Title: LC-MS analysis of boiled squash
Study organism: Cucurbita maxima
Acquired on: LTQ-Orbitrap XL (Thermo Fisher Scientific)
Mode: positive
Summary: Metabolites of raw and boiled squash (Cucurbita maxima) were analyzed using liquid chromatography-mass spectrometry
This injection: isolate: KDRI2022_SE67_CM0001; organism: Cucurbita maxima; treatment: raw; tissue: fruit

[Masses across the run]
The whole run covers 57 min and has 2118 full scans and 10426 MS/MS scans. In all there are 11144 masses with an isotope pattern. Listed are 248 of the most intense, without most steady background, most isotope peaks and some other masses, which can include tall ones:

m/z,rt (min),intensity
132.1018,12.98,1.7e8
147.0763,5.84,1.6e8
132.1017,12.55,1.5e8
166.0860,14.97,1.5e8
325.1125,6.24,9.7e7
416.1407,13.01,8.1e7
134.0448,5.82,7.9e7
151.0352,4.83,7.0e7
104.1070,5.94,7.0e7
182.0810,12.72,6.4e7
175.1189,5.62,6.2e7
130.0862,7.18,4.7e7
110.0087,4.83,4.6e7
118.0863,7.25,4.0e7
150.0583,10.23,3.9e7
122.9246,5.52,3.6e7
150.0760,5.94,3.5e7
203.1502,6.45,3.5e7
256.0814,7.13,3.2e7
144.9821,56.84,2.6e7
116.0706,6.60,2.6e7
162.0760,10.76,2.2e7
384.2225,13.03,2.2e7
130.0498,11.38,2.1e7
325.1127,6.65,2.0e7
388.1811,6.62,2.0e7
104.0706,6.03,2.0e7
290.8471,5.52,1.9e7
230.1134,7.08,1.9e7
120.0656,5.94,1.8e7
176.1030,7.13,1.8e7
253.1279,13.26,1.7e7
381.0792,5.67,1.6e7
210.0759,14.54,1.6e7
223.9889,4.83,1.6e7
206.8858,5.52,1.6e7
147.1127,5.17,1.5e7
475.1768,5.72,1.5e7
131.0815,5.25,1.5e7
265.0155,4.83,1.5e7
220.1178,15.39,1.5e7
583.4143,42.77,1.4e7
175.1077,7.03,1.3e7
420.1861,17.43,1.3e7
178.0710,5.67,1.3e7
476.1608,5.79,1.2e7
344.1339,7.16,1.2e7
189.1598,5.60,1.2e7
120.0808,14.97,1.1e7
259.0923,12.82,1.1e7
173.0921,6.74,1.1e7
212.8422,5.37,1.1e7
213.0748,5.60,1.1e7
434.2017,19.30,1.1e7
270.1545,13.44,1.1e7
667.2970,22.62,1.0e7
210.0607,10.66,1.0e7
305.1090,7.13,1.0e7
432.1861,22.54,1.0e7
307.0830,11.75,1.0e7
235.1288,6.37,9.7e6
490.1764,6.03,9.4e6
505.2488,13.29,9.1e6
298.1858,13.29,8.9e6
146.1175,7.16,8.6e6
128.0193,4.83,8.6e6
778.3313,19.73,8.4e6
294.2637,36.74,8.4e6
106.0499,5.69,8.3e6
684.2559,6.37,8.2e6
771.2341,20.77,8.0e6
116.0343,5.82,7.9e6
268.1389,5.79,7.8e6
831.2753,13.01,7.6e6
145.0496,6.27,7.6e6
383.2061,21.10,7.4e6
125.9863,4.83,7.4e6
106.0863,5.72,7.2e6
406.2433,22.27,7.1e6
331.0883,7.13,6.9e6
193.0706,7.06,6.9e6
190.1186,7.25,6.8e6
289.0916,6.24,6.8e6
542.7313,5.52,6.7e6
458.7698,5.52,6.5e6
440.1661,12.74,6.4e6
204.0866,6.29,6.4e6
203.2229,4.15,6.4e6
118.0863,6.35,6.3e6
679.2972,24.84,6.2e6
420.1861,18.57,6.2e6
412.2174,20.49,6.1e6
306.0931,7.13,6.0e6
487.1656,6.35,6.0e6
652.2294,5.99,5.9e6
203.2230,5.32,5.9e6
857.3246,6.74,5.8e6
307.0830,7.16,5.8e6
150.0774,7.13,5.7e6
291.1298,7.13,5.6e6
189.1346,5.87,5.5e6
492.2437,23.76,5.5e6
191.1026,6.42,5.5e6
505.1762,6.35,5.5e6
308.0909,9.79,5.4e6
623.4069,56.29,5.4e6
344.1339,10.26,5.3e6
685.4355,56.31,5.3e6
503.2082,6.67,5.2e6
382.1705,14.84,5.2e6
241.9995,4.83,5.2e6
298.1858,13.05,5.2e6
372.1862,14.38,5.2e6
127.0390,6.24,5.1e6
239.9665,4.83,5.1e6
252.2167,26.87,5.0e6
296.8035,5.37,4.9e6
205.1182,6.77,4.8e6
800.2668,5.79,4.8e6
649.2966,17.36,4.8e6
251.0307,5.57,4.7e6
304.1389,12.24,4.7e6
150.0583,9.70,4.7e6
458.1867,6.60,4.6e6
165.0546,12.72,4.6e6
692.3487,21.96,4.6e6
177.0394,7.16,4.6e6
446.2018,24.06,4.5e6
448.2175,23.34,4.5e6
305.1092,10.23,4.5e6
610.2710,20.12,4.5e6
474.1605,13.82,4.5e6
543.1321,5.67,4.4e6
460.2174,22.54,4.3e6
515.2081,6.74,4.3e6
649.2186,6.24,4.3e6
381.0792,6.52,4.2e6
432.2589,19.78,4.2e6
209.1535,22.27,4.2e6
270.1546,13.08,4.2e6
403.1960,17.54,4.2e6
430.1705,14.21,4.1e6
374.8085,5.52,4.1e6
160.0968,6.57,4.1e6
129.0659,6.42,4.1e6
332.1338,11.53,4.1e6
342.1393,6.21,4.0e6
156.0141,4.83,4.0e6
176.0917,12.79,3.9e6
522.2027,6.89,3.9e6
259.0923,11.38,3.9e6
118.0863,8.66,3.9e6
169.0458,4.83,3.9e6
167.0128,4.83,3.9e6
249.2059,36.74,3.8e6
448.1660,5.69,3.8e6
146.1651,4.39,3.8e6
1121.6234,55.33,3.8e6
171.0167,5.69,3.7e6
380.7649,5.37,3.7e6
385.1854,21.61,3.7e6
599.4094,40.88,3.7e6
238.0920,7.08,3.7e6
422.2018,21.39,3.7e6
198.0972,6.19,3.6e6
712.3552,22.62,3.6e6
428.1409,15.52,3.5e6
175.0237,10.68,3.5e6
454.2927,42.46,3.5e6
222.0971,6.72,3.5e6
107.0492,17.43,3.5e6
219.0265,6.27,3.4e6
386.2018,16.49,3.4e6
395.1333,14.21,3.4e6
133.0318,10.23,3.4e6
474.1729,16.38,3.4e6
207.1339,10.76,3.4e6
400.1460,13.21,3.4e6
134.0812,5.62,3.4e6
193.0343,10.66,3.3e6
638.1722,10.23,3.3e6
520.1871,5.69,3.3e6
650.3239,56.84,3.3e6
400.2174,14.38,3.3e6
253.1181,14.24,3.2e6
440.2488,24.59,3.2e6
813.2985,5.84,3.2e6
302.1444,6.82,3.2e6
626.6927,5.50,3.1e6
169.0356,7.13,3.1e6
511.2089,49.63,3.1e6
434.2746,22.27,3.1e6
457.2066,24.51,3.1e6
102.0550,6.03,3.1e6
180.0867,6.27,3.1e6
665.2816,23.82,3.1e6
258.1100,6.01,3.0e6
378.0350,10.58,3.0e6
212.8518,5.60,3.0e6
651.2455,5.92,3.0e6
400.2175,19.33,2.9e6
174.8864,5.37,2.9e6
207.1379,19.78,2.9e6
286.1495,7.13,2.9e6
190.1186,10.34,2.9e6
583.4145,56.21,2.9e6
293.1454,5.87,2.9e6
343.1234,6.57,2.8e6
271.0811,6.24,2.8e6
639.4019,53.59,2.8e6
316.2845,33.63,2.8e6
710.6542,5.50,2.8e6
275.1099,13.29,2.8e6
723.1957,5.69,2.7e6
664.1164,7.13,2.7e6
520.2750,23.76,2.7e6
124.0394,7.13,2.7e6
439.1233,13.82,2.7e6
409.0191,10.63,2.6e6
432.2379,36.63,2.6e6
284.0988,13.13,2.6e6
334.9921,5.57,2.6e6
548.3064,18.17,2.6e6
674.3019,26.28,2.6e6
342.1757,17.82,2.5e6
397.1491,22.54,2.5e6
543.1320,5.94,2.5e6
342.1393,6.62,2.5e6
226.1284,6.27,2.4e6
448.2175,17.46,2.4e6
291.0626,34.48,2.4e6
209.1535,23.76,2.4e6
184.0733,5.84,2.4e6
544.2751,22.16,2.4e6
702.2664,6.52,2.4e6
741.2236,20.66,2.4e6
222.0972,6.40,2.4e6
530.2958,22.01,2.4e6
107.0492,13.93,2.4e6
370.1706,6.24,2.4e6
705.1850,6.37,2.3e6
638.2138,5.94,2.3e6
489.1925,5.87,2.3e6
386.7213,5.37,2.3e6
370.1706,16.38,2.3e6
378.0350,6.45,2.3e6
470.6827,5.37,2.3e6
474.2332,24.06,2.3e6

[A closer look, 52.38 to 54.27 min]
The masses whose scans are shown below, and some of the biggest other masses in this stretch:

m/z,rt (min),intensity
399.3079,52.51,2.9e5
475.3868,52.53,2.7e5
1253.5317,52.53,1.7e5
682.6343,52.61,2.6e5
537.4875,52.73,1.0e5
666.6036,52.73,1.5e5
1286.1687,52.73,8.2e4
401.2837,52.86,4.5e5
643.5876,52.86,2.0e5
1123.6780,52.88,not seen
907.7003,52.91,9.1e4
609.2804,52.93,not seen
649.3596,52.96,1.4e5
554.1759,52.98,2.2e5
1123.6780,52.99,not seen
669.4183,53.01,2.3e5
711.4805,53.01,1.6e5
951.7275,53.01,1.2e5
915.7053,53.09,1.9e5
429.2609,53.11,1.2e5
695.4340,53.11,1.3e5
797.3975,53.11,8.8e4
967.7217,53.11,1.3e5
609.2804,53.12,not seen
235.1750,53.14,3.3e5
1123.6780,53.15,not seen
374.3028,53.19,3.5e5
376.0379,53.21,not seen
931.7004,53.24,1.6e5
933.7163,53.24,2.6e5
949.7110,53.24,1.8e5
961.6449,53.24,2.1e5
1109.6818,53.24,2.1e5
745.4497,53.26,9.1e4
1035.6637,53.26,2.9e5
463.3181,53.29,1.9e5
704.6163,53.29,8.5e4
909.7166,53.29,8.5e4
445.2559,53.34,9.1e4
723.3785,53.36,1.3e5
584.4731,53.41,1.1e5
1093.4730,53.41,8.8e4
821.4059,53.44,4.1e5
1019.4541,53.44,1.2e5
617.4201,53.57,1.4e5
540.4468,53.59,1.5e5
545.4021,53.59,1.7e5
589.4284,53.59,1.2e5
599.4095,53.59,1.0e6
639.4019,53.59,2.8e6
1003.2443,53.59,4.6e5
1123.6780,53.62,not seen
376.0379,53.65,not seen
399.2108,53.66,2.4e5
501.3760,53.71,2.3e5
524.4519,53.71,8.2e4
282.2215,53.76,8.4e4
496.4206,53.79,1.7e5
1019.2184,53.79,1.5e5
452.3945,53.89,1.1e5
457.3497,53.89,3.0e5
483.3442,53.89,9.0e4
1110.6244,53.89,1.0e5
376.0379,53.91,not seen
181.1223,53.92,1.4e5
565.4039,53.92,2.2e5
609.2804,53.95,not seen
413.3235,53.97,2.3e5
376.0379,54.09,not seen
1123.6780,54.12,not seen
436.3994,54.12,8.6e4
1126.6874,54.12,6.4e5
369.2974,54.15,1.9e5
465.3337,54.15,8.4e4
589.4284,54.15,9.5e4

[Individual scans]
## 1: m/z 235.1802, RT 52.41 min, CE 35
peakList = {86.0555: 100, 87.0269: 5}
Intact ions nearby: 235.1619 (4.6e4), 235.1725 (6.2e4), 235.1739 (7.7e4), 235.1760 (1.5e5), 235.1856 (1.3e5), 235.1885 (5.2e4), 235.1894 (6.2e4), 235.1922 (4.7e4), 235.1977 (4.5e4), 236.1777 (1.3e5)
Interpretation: Tentative composition C14H23N2O+. Much of the strong signal is not assigned to this ion.

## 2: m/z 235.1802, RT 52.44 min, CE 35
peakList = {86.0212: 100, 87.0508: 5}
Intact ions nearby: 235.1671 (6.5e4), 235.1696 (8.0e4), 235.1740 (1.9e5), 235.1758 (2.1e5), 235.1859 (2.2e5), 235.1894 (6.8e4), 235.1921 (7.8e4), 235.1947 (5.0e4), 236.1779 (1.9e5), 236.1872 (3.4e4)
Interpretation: Tentative composition C14H23N2O+. Much of the strong signal is not assigned to this ion.

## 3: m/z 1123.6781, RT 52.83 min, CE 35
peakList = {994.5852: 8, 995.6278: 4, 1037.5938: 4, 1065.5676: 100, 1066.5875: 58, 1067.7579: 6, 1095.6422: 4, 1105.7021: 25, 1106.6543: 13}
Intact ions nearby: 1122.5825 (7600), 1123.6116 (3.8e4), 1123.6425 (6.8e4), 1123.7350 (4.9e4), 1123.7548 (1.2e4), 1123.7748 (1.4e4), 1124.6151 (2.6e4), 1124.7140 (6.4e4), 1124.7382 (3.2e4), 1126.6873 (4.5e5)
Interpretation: Tentative composition C60H92N8NaO11+. This scan alone may not settle the call. Much of the strong signal is not assigned to this ion.

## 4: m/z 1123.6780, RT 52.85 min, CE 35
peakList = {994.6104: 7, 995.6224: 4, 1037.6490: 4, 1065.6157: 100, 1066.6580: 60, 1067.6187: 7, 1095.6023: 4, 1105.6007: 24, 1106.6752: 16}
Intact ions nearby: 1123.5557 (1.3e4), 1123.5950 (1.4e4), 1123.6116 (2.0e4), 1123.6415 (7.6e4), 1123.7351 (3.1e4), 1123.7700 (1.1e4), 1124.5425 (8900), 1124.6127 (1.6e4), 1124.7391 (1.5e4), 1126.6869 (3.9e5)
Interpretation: C60H92N8NaO11+; most likely C60H92N8O11 as [M+Na]+. No structure assigned. This scan alone may not settle the call. Confidence 0.81.
Ranked candidates for C60H92N8O11 [M+Na]+:
Aureobasidin A, CCC(C)C1NC(=O)C2CCCN2C(=O)C(Cc2ccccc2)N(C)C(=O)C(Cc2ccccc2)NC(=O)C(C(C)C)N(C)C(=O)C(C(C)CC)OC(=O)C(C(C)(C)O)N(C)C(=O)C(CC(C)C)NC(=O)C(C(C)C)N(C)C1=O, p=29%
something else, p=71%

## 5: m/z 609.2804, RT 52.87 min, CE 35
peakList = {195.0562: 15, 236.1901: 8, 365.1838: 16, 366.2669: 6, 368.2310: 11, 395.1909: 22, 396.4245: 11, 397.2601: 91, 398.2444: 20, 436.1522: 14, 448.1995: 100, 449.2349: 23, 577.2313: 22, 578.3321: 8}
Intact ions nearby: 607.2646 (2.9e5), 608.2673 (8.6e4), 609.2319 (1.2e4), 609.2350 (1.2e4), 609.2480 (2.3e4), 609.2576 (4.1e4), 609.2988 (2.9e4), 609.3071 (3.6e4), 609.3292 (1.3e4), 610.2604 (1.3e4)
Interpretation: [M+H]+ of C33H40N2O9; best candidate, uncertain: Reserpine, COC(=O)C1C2CC3c4[nH]c5cc(OC)ccc5c4CCN3CC2CC(OC(=O)c2cc(OC)c(OC)c(OC)c2)C1OC. Confidence 0.62.
Ranked candidates for C33H40N2O9 [M+H]+:
Reserpine, COC(=O)C1C2CC3c4[nH]c5cc(OC)ccc5c4CCN3CC2CC(OC(=O)c2cc(OC)c(OC)c(OC)c2)C1OC, p=62%
Methoserpidine, COC(=O)C1C2CC3c4[nH]c5ccc(OC)cc5c4CCN3CC2CC(OC(=O)c2cc(OC)c(OC)c(OC)c2)C1OC, p=8%
something else, p=30%
Peaks:
m/z 195.0562 C12H7N2O+

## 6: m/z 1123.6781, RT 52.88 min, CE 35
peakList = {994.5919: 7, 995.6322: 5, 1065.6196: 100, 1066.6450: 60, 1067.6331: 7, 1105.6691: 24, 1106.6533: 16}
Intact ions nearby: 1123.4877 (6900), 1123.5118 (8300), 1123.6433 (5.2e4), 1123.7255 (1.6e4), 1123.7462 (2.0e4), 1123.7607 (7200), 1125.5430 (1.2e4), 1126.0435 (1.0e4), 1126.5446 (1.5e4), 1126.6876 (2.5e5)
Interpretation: C60H92N8NaO11+; most likely C60H92N8O11 as [M+Na]+. No structure assigned. This scan alone may not settle the call. Confidence 0.81.
Ranked candidates for C60H92N8O11 [M+Na]+:
Aureobasidin A, CCC(C)C1NC(=O)C2CCCN2C(=O)C(Cc2ccccc2)N(C)C(=O)C(Cc2ccccc2)NC(=O)C(C(C)C)N(C)C(=O)C(C(C)CC)OC(=O)C(C(C)(C)O)N(C)C(=O)C(CC(C)C)NC(=O)C(C(C)C)N(C)C1=O, p=29%
something else, p=71%
Peaks:
m/z 1106.6533 C60H89N7NaO11+ loss of NH3
m/z 1105.6691 C60H90N8NaO10+ loss of H2O
m/z 1066.6450 C59H89N5NaO11+ loss of CH3N3
m/z 1065.6196 C58H86N6NaO11+ loss of C2H6N2

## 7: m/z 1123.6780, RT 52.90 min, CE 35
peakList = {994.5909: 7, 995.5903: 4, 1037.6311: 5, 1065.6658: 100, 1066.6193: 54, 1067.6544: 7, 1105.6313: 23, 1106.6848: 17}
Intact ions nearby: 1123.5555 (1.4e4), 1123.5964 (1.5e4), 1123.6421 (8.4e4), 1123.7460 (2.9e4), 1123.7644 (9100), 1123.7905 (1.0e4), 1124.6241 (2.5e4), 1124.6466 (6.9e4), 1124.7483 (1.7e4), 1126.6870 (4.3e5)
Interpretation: [M+Na]+ of C60H92N8O11; a weak lead is Aureobasidin A, CCC(C)C1NC(=O)C2CCCN2C(=O)C(Cc2ccccc2)N(C)C(=O)C(Cc2ccccc2)NC(=O)C(C(C)C)N(C)C(=O)C(C(C)CC)OC(=O)C(C(C)(C)O)N(C)C(=O)C(CC(C)C)NC(=O)C(C(C)C)N(C)C1=O or something close to it. This scan alone may not settle the call. Confidence 0.68.
Peaks:
m/z 1066.6193 C57H85N7NaO11+ loss of C3H7N

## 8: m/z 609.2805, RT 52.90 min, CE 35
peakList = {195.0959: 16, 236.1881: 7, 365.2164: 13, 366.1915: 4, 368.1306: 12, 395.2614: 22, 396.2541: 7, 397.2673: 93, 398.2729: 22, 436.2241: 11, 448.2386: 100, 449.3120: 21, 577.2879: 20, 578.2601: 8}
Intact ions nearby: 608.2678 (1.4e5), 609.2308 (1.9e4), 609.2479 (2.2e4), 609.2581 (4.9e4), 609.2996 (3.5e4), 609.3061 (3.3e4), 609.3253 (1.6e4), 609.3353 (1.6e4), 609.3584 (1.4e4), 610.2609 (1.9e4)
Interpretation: [M+H]+ of C33H40N2O9; best candidate, uncertain: Reserpine, COC(=O)C1C2CC3c4[nH]c5cc(OC)ccc5c4CCN3CC2CC(OC(=O)c2cc(OC)c(OC)c(OC)c2)C1OC. This scan alone may not settle the call. Confidence 0.58.
Ranked candidates for C33H40N2O9 [M+H]+:
Reserpine, COC(=O)C1C2CC3c4[nH]c5cc(OC)ccc5c4CCN3CC2CC(OC(=O)c2cc(OC)c(OC)c(OC)c2)C1OC, p=58%
Methoserpidine, COC(=O)C1C2CC3c4[nH]c5ccc(OC)cc5c4CCN3CC2CC(OC(=O)c2cc(OC)c(OC)c(OC)c2)C1OC, p=6%
something else, p=36%
Peaks:
m/z 396.2541 C25H34NO3+
m/z 368.1306 C17H22NO8+
m/z 366.1915 C19H28NO6+
m/z 365.2164 C17H33O8+
m/z 195.0959 C6H15N2O5+

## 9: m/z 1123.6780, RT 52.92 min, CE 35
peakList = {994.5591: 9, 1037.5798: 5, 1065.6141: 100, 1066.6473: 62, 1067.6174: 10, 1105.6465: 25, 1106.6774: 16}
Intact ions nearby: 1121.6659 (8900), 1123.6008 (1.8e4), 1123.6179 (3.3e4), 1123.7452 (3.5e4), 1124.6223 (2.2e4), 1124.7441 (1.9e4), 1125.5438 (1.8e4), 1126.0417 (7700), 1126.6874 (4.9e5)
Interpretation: C60H92N8NaO11+; most likely C60H92N8O11 as [M+Na]+. No structure assigned. This scan alone may not settle the call. Confidence 0.81.
Ranked candidates for C60H92N8O11 [M+Na]+:
Aureobasidin A, CCC(C)C1NC(=O)C2CCCN2C(=O)C(Cc2ccccc2)N(C)C(=O)C(Cc2ccccc2)NC(=O)C(C(C)C)N(C)C(=O)C(C(C)CC)OC(=O)C(C(C)(C)O)N(C)C(=O)C(CC(C)C)NC(=O)C(C(C)C)N(C)C1=O, p=29%
something else, p=71%

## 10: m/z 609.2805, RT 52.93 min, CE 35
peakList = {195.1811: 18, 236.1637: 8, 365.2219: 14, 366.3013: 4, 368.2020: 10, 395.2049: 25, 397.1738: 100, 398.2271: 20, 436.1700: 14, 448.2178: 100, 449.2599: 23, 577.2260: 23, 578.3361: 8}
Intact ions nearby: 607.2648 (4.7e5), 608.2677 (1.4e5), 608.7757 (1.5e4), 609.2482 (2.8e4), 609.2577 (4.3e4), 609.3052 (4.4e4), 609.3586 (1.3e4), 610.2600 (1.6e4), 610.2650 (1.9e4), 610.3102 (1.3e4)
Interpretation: [M+H]+ of C33H40N2O9; probably Reserpine, COC(=O)C1C2CC3c4[nH]c5cc(OC)ccc5c4CCN3CC2CC(OC(=O)c2cc(OC)c(OC)c(OC)c2)C1OC or a near isomer. This scan alone may not settle the call. Confidence 0.77.
Ranked candidates for C33H40N2O9 [M+H]+:
Reserpine, COC(=O)C1C2CC3c4[nH]c5cc(OC)ccc5c4CCN3CC2CC(OC(=O)c2cc(OC)c(OC)c(OC)c2)C1OC, p=40%
Methoserpidine, COC(=O)C1C2CC3c4[nH]c5ccc(OC)cc5c4CCN3CC2CC(OC(=O)c2cc(OC)c(OC)c(OC)c2)C1OC, p=12%
something else, p=48%
Peaks:
m/z 449.2599 C31H33N2O+
m/z 397.1738 C22H25N2O5+
m/z 368.2020 C26H26NO+
m/z 365.2219 C23H29N2O2+
m/z 236.1637 C14H22NO2+

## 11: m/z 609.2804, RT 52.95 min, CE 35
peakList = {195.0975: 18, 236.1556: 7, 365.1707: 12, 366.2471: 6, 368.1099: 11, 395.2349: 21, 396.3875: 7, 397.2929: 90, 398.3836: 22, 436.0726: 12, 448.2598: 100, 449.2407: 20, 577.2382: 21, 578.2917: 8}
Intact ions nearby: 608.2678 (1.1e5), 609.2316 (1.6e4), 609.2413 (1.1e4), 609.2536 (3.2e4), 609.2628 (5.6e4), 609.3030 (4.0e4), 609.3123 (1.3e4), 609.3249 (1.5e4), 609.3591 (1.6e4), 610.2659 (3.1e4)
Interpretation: [M+H]+ of C33H40N2O9; best candidate, uncertain: Reserpine, COC(=O)C1C2CC3c4[nH]c5cc(OC)ccc5c4CCN3CC2CC(OC(=O)c2cc(OC)c(OC)c(OC)c2)C1OC. This scan alone may not settle the call. Confidence 0.50.
Ranked candidates for C33H40N2O9 [M+H]+:
Reserpine, COC(=O)C1C2CC3c4[nH]c5cc(OC)ccc5c4CCN3CC2CC(OC(=O)c2cc(OC)c(OC)c(OC)c2)C1OC, p=50%
Methoserpidine, COC(=O)C1C2CC3c4[nH]c5ccc(OC)cc5c4CCN3CC2CC(OC(=O)c2cc(OC)c(OC)c(OC)c2)C1OC, p=18%
something else, p=32%
Peaks:
m/z 397.2929 C30H37+
m/z 365.1707 C18H25N2O6+
m/z 195.0975 C6H15N2O5+

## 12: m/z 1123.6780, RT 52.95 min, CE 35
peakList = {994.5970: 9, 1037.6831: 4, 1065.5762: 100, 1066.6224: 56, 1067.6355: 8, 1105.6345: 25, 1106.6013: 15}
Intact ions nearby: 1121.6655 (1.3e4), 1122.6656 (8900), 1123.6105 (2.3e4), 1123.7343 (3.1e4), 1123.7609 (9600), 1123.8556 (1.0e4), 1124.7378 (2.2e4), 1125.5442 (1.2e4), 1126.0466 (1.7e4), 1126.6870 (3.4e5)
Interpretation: Tentative composition C60H92N8NaO11+. This scan alone may not settle the call. Much of the strong signal is not assigned to this ion.

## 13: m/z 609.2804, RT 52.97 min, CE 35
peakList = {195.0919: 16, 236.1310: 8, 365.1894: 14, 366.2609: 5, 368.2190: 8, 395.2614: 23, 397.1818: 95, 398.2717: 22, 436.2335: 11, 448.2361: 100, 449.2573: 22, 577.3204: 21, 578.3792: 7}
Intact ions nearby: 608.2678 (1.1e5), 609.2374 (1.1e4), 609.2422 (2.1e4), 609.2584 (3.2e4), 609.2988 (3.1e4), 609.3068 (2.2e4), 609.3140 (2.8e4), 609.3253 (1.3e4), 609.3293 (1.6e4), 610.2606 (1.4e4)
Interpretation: [M+H]+ of C33H40N2O9; best candidate, uncertain: Reserpine, COC(=O)C1C2CC3c4[nH]c5cc(OC)ccc5c4CCN3CC2CC(OC(=O)c2cc(OC)c(OC)c(OC)c2)C1OC. This scan alone may not settle the call. Confidence 0.57.
Ranked candidates for C33H40N2O9 [M+H]+:
Reserpine, COC(=O)C1C2CC3c4[nH]c5cc(OC)ccc5c4CCN3CC2CC(OC(=O)c2cc(OC)c(OC)c(OC)c2)C1OC, p=57%
Methoserpidine, COC(=O)C1C2CC3c4[nH]c5ccc(OC)cc5c4CCN3CC2CC(OC(=O)c2cc(OC)c(OC)c(OC)c2)C1OC, p=6%
something else, p=37%
Peaks:
m/z 436.2335 C23H34NO7+
m/z 195.0919 C13H11N2+

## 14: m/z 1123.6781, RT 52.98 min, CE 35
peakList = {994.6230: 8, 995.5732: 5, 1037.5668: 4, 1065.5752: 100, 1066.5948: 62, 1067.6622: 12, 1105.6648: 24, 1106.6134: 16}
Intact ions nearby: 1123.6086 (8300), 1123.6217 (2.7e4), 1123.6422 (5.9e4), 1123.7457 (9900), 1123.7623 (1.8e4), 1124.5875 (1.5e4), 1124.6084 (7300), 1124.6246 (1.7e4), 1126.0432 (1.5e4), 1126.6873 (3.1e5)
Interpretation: Tentative composition C60H92N8NaO11+. This scan alone may not settle the call. Much of the strong signal is not assigned to this ion.

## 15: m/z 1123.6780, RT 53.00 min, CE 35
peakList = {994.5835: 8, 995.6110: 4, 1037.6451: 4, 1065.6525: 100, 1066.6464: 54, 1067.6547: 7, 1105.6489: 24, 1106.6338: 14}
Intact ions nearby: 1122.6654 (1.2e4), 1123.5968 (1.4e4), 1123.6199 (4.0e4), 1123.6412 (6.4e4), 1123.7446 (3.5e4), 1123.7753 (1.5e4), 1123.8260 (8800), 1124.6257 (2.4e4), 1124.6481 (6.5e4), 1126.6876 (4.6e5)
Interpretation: Tentative composition C60H92N8NaO11+.

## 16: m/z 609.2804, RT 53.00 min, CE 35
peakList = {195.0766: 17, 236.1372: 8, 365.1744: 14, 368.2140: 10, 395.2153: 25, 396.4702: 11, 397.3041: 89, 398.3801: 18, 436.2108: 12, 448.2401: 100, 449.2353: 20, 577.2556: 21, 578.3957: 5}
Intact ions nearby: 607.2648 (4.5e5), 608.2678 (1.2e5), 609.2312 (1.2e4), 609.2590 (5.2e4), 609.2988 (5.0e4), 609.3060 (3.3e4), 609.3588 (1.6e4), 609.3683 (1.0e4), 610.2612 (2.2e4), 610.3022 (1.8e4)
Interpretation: [M+H]+ of C33H40N2O9; best candidate, uncertain: Reserpine, COC(=O)C1C2CC3c4[nH]c5cc(OC)ccc5c4CCN3CC2CC(OC(=O)c2cc(OC)c(OC)c(OC)c2)C1OC. This scan alone may not settle the call. Confidence 0.57.
Ranked candidates for C33H40N2O9 [M+H]+:
Reserpine, COC(=O)C1C2CC3c4[nH]c5cc(OC)ccc5c4CCN3CC2CC(OC(=O)c2cc(OC)c(OC)c(OC)c2)C1OC, p=57%
Methoserpidine, COC(=O)C1C2CC3c4[nH]c5ccc(OC)cc5c4CCN3CC2CC(OC(=O)c2cc(OC)c(OC)c(OC)c2)C1OC, p=6%
something else, p=37%
Peaks:
m/z 577.2556 C32H37N2O8+ loss of CH4O
m/z 436.2108 C26H30NO5+
m/z 365.1744 C23H25O4+
m/z 195.0766 C9H11N2O3+

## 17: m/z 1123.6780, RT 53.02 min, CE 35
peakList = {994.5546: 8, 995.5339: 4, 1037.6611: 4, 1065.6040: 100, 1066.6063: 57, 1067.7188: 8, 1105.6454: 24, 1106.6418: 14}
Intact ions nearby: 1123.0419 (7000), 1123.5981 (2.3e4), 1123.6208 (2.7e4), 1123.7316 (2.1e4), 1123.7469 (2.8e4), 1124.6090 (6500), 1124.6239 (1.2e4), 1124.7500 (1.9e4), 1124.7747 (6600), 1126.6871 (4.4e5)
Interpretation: [M+Na]+ of C60H92N8O11; a weak lead is Aureobasidin A, CCC(C)C1NC(=O)C2CCCN2C(=O)C(Cc2ccccc2)N(C)C(=O)C(Cc2ccccc2)NC(=O)C(C(C)C)N(C)C(=O)C(C(C)CC)OC(=O)C(C(C)(C)O)N(C)C(=O)C(CC(C)C)NC(=O)C(C(C)C)N(C)C1=O or something close to it. This scan alone may not settle the call. Confidence 0.67.
Ranked candidates for C60H92N8O11 [M+Na]+:
Aureobasidin A, CCC(C)C1NC(=O)C2CCCN2C(=O)C(Cc2ccccc2)N(C)C(=O)C(Cc2ccccc2)NC(=O)C(C(C)C)N(C)C(=O)C(C(C)CC)OC(=O)C(C(C)(C)O)N(C)C(=O)C(CC(C)C)NC(=O)C(C(C)C)N(C)C1=O, p=14%
something else, p=86%
Peaks:
m/z 1065.6040 C56H82N8NaO11+ loss of C4H10

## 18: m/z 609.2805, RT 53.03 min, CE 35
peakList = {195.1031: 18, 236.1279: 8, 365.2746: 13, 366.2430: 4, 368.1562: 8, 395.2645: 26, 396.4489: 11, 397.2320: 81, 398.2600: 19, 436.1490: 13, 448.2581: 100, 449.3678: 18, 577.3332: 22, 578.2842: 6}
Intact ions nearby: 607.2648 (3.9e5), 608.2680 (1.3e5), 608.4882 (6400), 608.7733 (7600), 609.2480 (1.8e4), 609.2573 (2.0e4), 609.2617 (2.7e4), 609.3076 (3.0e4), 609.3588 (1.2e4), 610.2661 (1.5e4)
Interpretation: [M+H]+ of C33H40N2O9; best candidate, uncertain: Reserpine, COC(=O)C1C2CC3c4[nH]c5cc(OC)ccc5c4CCN3CC2CC(OC(=O)c2cc(OC)c(OC)c(OC)c2)C1OC. This scan alone may not settle the call. Confidence 0.51.
Ranked candidates for C33H40N2O9 [M+H]+:
Reserpine, COC(=O)C1C2CC3c4[nH]c5cc(OC)ccc5c4CCN3CC2CC(OC(=O)c2cc(OC)c(OC)c(OC)c2)C1OC, p=51%
Methoserpidine, COC(=O)C1C2CC3c4[nH]c5ccc(OC)cc5c4CCN3CC2CC(OC(=O)c2cc(OC)c(OC)c(OC)c2)C1OC, p=12%
something else, p=37%
Peaks:
m/z 397.2320 C20H33N2O6+
m/z 366.2430 C24H32NO2+
m/z 236.1279 C13H18NO3+
m/z 195.1031 C11H15O3+

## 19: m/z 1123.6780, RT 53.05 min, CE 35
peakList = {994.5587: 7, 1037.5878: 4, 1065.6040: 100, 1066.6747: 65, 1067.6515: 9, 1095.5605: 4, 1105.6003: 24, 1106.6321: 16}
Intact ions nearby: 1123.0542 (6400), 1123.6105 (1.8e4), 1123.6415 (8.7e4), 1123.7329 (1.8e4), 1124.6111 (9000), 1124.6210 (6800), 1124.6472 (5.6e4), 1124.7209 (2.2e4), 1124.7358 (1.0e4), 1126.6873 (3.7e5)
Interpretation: [M+Na]+ of C60H92N8O11; a weak lead is Aureobasidin A, CCC(C)C1NC(=O)C2CCCN2C(=O)C(Cc2ccccc2)N(C)C(=O)C(Cc2ccccc2)NC(=O)C(C(C)C)N(C)C(=O)C(C(C)CC)OC(=O)C(C(C)(C)O)N(C)C(=O)C(CC(C)C)NC(=O)C(C(C)C)N(C)C1=O or something close to it. This scan alone may not settle the call. Confidence 0.67.
Ranked candidates for C60H92N8O11 [M+Na]+:
Aureobasidin A, CCC(C)C1NC(=O)C2CCCN2C(=O)C(Cc2ccccc2)N(C)C(=O)C(Cc2ccccc2)NC(=O)C(C(C)C)N(C)C(=O)C(C(C)CC)OC(=O)C(C(C)(C)O)N(C)C(=O)C(CC(C)C)NC(=O)C(C(C)C)N(C)C1=O, p=14%
something else, p=86%
Peaks:
m/z 1065.6040 C56H82N8NaO11+ loss of C4H10
m/z 1037.5878 C56H82N6NaO11+ loss of C4H10N2

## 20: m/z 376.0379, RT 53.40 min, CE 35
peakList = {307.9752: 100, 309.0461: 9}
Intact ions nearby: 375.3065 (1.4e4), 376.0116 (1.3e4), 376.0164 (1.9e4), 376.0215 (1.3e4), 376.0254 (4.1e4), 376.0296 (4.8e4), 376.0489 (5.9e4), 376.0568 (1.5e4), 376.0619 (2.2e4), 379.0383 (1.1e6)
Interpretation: [M+H]+ of C15H16Cl3N3O2, probably Prochloraz, CCCN(CCOc1c(Cl)cc(Cl)cc1Cl)C(=O)n1ccnc1. This scan alone may not settle the call. Confidence 0.83.
Ranked candidates for C15H16Cl3N3O2 [M+H]+:
Prochloraz, CCCN(CCOc1c(Cl)cc(Cl)cc1Cl)C(=O)n1ccnc1, p=83%
something else, p=17%
Peaks:
m/z 307.9752 C10H9Cl3N3O2+ loss of C5H8

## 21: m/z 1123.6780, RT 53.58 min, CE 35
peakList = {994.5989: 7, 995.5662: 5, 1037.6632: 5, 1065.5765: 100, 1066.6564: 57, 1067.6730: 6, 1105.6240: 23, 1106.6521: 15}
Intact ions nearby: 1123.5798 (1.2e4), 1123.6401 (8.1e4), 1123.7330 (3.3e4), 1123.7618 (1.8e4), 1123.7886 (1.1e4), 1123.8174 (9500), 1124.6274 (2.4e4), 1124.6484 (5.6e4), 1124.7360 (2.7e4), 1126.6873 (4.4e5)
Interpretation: Tentative composition C60H92N8NaO11+. This scan alone may not settle the call. Much of the strong signal is not assigned to this ion.

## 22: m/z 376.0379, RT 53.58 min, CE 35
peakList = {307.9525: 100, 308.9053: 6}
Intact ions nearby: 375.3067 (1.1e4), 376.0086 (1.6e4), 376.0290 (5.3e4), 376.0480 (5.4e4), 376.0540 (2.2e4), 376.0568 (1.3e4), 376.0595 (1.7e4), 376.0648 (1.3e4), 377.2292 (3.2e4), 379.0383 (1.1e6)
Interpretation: Tentative composition C15H17Cl3N3O2+. This scan alone may not settle the call. Much of the strong signal is not assigned to this ion.

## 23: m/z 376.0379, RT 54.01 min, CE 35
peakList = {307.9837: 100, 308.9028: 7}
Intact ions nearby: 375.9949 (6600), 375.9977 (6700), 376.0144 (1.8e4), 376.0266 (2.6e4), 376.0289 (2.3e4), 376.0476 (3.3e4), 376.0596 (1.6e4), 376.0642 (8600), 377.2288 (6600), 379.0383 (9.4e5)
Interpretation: Tentative composition C15H17Cl3N3O2+. Much of the strong signal is not assigned to this ion.

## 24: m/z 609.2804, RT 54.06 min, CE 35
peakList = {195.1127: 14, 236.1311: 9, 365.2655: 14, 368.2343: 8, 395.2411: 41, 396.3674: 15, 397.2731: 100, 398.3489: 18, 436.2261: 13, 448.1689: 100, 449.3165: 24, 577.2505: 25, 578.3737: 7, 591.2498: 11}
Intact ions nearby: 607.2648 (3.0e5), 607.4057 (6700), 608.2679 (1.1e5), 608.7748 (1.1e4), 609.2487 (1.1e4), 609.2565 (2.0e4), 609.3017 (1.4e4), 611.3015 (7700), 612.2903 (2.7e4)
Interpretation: [M+H]+ of C33H40N2O9; best candidate, uncertain: Reserpine, COC(=O)C1C2CC3c4[nH]c5cc(OC)ccc5c4CCN3CC2CC(OC(=O)c2cc(OC)c(OC)c(OC)c2)C1OC. This scan alone may not settle the call. Confidence 0.50.
Ranked candidates for C33H40N2O9 [M+H]+:
Reserpine, COC(=O)C1C2CC3c4[nH]c5cc(OC)ccc5c4CCN3CC2CC(OC(=O)c2cc(OC)c(OC)c(OC)c2)C1OC, p=50%
Methoserpidine, COC(=O)C1C2CC3c4[nH]c5ccc(OC)cc5c4CCN3CC2CC(OC(=O)c2cc(OC)c(OC)c(OC)c2)C1OC, p=11%
something else, p=39%
Peaks:
m/z 577.2505 C32H37N2O8+ loss of CH4O
m/z 436.2261 C30H30NO2+
m/z 195.1127 C10H15N2O2+

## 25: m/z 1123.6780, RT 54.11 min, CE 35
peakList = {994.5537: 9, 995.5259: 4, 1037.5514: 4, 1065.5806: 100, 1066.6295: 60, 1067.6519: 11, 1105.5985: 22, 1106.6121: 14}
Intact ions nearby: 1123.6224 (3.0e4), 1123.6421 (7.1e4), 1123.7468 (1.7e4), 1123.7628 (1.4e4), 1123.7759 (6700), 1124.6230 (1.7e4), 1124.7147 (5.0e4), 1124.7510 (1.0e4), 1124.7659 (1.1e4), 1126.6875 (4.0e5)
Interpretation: Tentative composition C60H92N8NaO11+. This scan alone may not settle the call. Much of the strong signal is not assigned to this ion.

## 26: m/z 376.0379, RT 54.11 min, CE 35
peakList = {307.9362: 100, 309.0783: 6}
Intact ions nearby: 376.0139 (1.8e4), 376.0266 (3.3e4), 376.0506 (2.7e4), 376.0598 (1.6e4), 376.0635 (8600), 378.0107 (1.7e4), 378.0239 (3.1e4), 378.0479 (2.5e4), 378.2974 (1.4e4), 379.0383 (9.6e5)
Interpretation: Tentative composition C15H17Cl3N3O2+. This scan alone may not settle the call. Much of the strong signal is not assigned to this ion.

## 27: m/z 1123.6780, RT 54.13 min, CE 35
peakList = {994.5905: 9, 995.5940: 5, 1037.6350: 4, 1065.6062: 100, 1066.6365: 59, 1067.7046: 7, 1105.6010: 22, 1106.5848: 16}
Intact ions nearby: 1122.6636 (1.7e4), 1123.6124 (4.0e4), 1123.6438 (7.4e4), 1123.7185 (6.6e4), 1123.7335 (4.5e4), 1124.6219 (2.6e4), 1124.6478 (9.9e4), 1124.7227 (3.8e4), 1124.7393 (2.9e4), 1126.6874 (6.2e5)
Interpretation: [M+Na]+ of C60H92N8O11; a weak lead is Aureobasidin A, CCC(C)C1NC(=O)C2CCCN2C(=O)C(Cc2ccccc2)N(C)C(=O)C(Cc2ccccc2)NC(=O)C(C(C)C)N(C)C(=O)C(C(C)CC)OC(=O)C(C(C)(C)O)N(C)C(=O)C(CC(C)C)NC(=O)C(C(C)C)N(C)C1=O or something close to it. This scan alone may not settle the call. Confidence 0.67.
Ranked candidates for C60H92N8O11 [M+Na]+:
Aureobasidin A, CCC(C)C1NC(=O)C2CCCN2C(=O)C(Cc2ccccc2)N(C)C(=O)C(Cc2ccccc2)NC(=O)C(C(C)C)N(C)C(=O)C(C(C)CC)OC(=O)C(C(C)(C)O)N(C)C(=O)C(CC(C)C)NC(=O)C(C(C)C)N(C)C1=O, p=14%
something else, p=86%
Peaks:
m/z 1066.6365 C59H89N5NaO11+ loss of CH3N3
m/z 1065.6062 C56H82N8NaO11+ loss of C4H10

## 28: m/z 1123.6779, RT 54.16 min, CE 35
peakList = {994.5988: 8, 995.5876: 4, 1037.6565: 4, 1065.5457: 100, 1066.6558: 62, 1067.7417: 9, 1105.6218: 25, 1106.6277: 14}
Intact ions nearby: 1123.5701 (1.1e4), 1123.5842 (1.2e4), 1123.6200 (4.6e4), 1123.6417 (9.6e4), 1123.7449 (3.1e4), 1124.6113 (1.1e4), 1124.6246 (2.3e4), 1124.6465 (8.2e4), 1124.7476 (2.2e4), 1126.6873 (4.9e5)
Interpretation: Tentative composition C60H92N8NaO11+. This scan alone may not settle the call. Much of the strong signal is not assigned to this ion.

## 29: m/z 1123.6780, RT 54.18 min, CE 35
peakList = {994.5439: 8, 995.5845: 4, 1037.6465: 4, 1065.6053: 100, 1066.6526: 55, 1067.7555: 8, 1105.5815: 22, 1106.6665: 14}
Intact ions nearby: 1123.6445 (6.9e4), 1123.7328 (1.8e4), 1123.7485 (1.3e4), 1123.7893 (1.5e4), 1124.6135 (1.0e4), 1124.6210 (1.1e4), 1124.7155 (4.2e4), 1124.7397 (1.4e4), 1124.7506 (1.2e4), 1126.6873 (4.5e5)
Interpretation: [M+Na]+ of C60H92N8O11; a weak lead is Aureobasidin A, CCC(C)C1NC(=O)C2CCCN2C(=O)C(Cc2ccccc2)N(C)C(=O)C(Cc2ccccc2)NC(=O)C(C(C)C)N(C)C(=O)C(C(C)CC)OC(=O)C(C(C)(C)O)N(C)C(=O)C(CC(C)C)NC(=O)C(C(C)C)N(C)C1=O or something close to it. This scan alone may not settle the call. Confidence 0.67.
Ranked candidates for C60H92N8O11 [M+Na]+:
Aureobasidin A, CCC(C)C1NC(=O)C2CCCN2C(=O)C(Cc2ccccc2)N(C)C(=O)C(Cc2ccccc2)NC(=O)C(C(C)C)N(C)C(=O)C(C(C)CC)OC(=O)C(C(C)(C)O)N(C)C(=O)C(CC(C)C)NC(=O)C(C(C)C)N(C)C1=O, p=14%
something else, p=86%
Peaks:
m/z 1065.6053 C56H82N8NaO11+ loss of C4H10
m/z 994.5439 C54H77N5NaO11+

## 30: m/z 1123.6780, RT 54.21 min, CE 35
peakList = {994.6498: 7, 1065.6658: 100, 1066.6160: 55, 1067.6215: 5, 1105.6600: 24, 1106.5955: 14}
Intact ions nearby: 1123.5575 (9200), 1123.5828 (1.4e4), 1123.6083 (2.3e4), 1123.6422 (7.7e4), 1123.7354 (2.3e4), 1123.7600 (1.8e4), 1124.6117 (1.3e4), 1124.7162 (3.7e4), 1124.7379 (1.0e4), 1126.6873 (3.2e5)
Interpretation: [M+Na]+ of C60H92N8O11; a weak lead is Aureobasidin A, CCC(C)C1NC(=O)C2CCCN2C(=O)C(Cc2ccccc2)N(C)C(=O)C(Cc2ccccc2)NC(=O)C(C(C)C)N(C)C(=O)C(C(C)CC)OC(=O)C(C(C)(C)O)N(C)C(=O)C(CC(C)C)NC(=O)C(C(C)C)N(C)C1=O or something close to it. This scan alone may not settle the call. Confidence 0.66.
Ranked candidates for C60H92N8O11 [M+Na]+:
Aureobasidin A, CCC(C)C1NC(=O)C2CCCN2C(=O)C(Cc2ccccc2)N(C)C(=O)C(Cc2ccccc2)NC(=O)C(C(C)C)N(C)C(=O)C(C(C)CC)OC(=O)C(C(C)(C)O)N(C)C(=O)C(CC(C)C)NC(=O)C(C(C)C)N(C)C1=O, p=14%
something else, p=86%
Peaks:
m/z 1105.6600 C60H90N8NaO10+ loss of H2O
m/z 1066.6160 C57H85N7NaO11+ loss of C3H7N

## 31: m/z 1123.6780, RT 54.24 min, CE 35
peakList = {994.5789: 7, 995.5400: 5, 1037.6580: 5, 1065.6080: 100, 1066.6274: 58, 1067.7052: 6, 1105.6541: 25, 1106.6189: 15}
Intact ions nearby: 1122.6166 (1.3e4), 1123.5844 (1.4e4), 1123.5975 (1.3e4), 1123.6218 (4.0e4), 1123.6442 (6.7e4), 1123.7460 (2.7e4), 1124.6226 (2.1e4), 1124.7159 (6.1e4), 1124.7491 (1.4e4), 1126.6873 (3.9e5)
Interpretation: [M+Na]+ of C60H92N8O11; a weak lead is Aureobasidin A, CCC(C)C1NC(=O)C2CCCN2C(=O)C(Cc2ccccc2)N(C)C(=O)C(Cc2ccccc2)NC(=O)C(C(C)C)N(C)C(=O)C(C(C)CC)OC(=O)C(C(C)(C)O)N(C)C(=O)C(CC(C)C)NC(=O)C(C(C)C)N(C)C1=O or something close to it. This scan alone may not settle the call. Confidence 0.68.
Peaks:
m/z 1066.6274 C57H85N7NaO11+ loss of C3H7N
m/z 1065.6080 C56H82N8NaO11+ loss of C4H10
m/z 995.5400 C53H76N6NaO11+

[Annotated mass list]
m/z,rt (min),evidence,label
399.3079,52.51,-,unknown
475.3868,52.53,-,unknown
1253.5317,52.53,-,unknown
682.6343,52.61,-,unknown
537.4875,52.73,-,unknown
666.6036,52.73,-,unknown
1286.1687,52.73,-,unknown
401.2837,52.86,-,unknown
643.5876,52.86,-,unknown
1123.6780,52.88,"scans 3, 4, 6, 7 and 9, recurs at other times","tentatively Aureobasidin A or an isomer, C60H92N8O11 [M+Na]+ (not in the survey scan, so doubtful) (perhaps background, or a peak's tail)"
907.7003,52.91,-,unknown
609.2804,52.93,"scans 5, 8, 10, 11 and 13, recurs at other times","likely Reserpine or an isomer, C33H40N2O9 [M+H]+, often an added standard (not in the survey scan, so doubtful) (perhaps background, or a peak's tail)"
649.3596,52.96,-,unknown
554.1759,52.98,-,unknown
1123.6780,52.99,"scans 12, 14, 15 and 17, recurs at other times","tentatively Aureobasidin A or an isomer, C60H92N8O11 [M+Na]+ (not in the survey scan, so doubtful) (perhaps background, or a peak's tail)"
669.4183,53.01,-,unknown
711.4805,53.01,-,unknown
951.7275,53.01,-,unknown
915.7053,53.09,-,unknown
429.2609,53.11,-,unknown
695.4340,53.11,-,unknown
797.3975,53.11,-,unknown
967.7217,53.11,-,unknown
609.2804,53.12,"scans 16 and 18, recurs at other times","tentatively Reserpine, C33H40N2O9 [M+H]+, often an added standard (not in the survey scan, so doubtful) (perhaps background, or a peak's tail)"
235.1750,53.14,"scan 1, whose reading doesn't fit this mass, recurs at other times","unknown (perhaps background, or a peak's tail)"
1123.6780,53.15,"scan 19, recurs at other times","tentatively Aureobasidin A or an isomer, C60H92N8O11 [M+Na]+ (not in the survey scan, so doubtful) (perhaps background, or a peak's tail)"
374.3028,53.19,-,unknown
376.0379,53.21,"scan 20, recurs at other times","likely Prochloraz, C15H16Cl3N3O2 [M+H]+ (not in the survey scan, so doubtful) (perhaps background, or a peak's tail)"
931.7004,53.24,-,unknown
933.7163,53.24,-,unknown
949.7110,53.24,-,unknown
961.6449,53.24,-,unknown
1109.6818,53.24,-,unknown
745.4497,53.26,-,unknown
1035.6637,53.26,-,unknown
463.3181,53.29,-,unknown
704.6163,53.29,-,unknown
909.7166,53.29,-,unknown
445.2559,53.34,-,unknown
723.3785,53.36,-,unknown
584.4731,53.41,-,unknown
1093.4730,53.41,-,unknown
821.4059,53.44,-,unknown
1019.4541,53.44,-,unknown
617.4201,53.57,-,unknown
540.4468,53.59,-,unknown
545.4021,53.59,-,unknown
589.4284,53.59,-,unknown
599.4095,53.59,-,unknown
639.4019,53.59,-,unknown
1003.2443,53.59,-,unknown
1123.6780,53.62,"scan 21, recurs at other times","tentatively C60H92N8NaO11+ (the spectrum may be mixed) (not in the survey scan, so doubtful) (perhaps background, or a peak's tail)"
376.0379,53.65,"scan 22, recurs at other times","tentatively C15H17Cl3N3O2+ (the spectrum may be mixed) (not in the survey scan, so doubtful) (perhaps background, or a peak's tail)"
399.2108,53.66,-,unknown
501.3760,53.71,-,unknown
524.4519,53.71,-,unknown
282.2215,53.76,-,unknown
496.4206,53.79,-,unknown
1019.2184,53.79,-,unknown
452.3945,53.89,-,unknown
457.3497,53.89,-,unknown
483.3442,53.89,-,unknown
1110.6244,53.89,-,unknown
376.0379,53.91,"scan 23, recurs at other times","tentatively C15H17Cl3N3O2+ (the spectrum may be mixed) (not in the survey scan, so doubtful) (perhaps background, or a peak's tail)"
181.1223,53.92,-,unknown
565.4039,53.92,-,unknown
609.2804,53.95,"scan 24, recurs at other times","tentatively Reserpine, C33H40N2O9 [M+H]+, often an added standard (not in the survey scan, so doubtful) (perhaps background, or a peak's tail)"
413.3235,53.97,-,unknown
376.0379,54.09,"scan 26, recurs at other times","tentatively C15H17Cl3N3O2+ (the spectrum may be mixed) (not in the survey scan, so doubtful) (perhaps background, or a peak's tail)"
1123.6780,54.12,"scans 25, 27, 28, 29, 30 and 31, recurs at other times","tentatively Aureobasidin A or an isomer, C60H92N8O11 [M+Na]+ (not in the survey scan, so doubtful) (perhaps background, or a peak's tail)"
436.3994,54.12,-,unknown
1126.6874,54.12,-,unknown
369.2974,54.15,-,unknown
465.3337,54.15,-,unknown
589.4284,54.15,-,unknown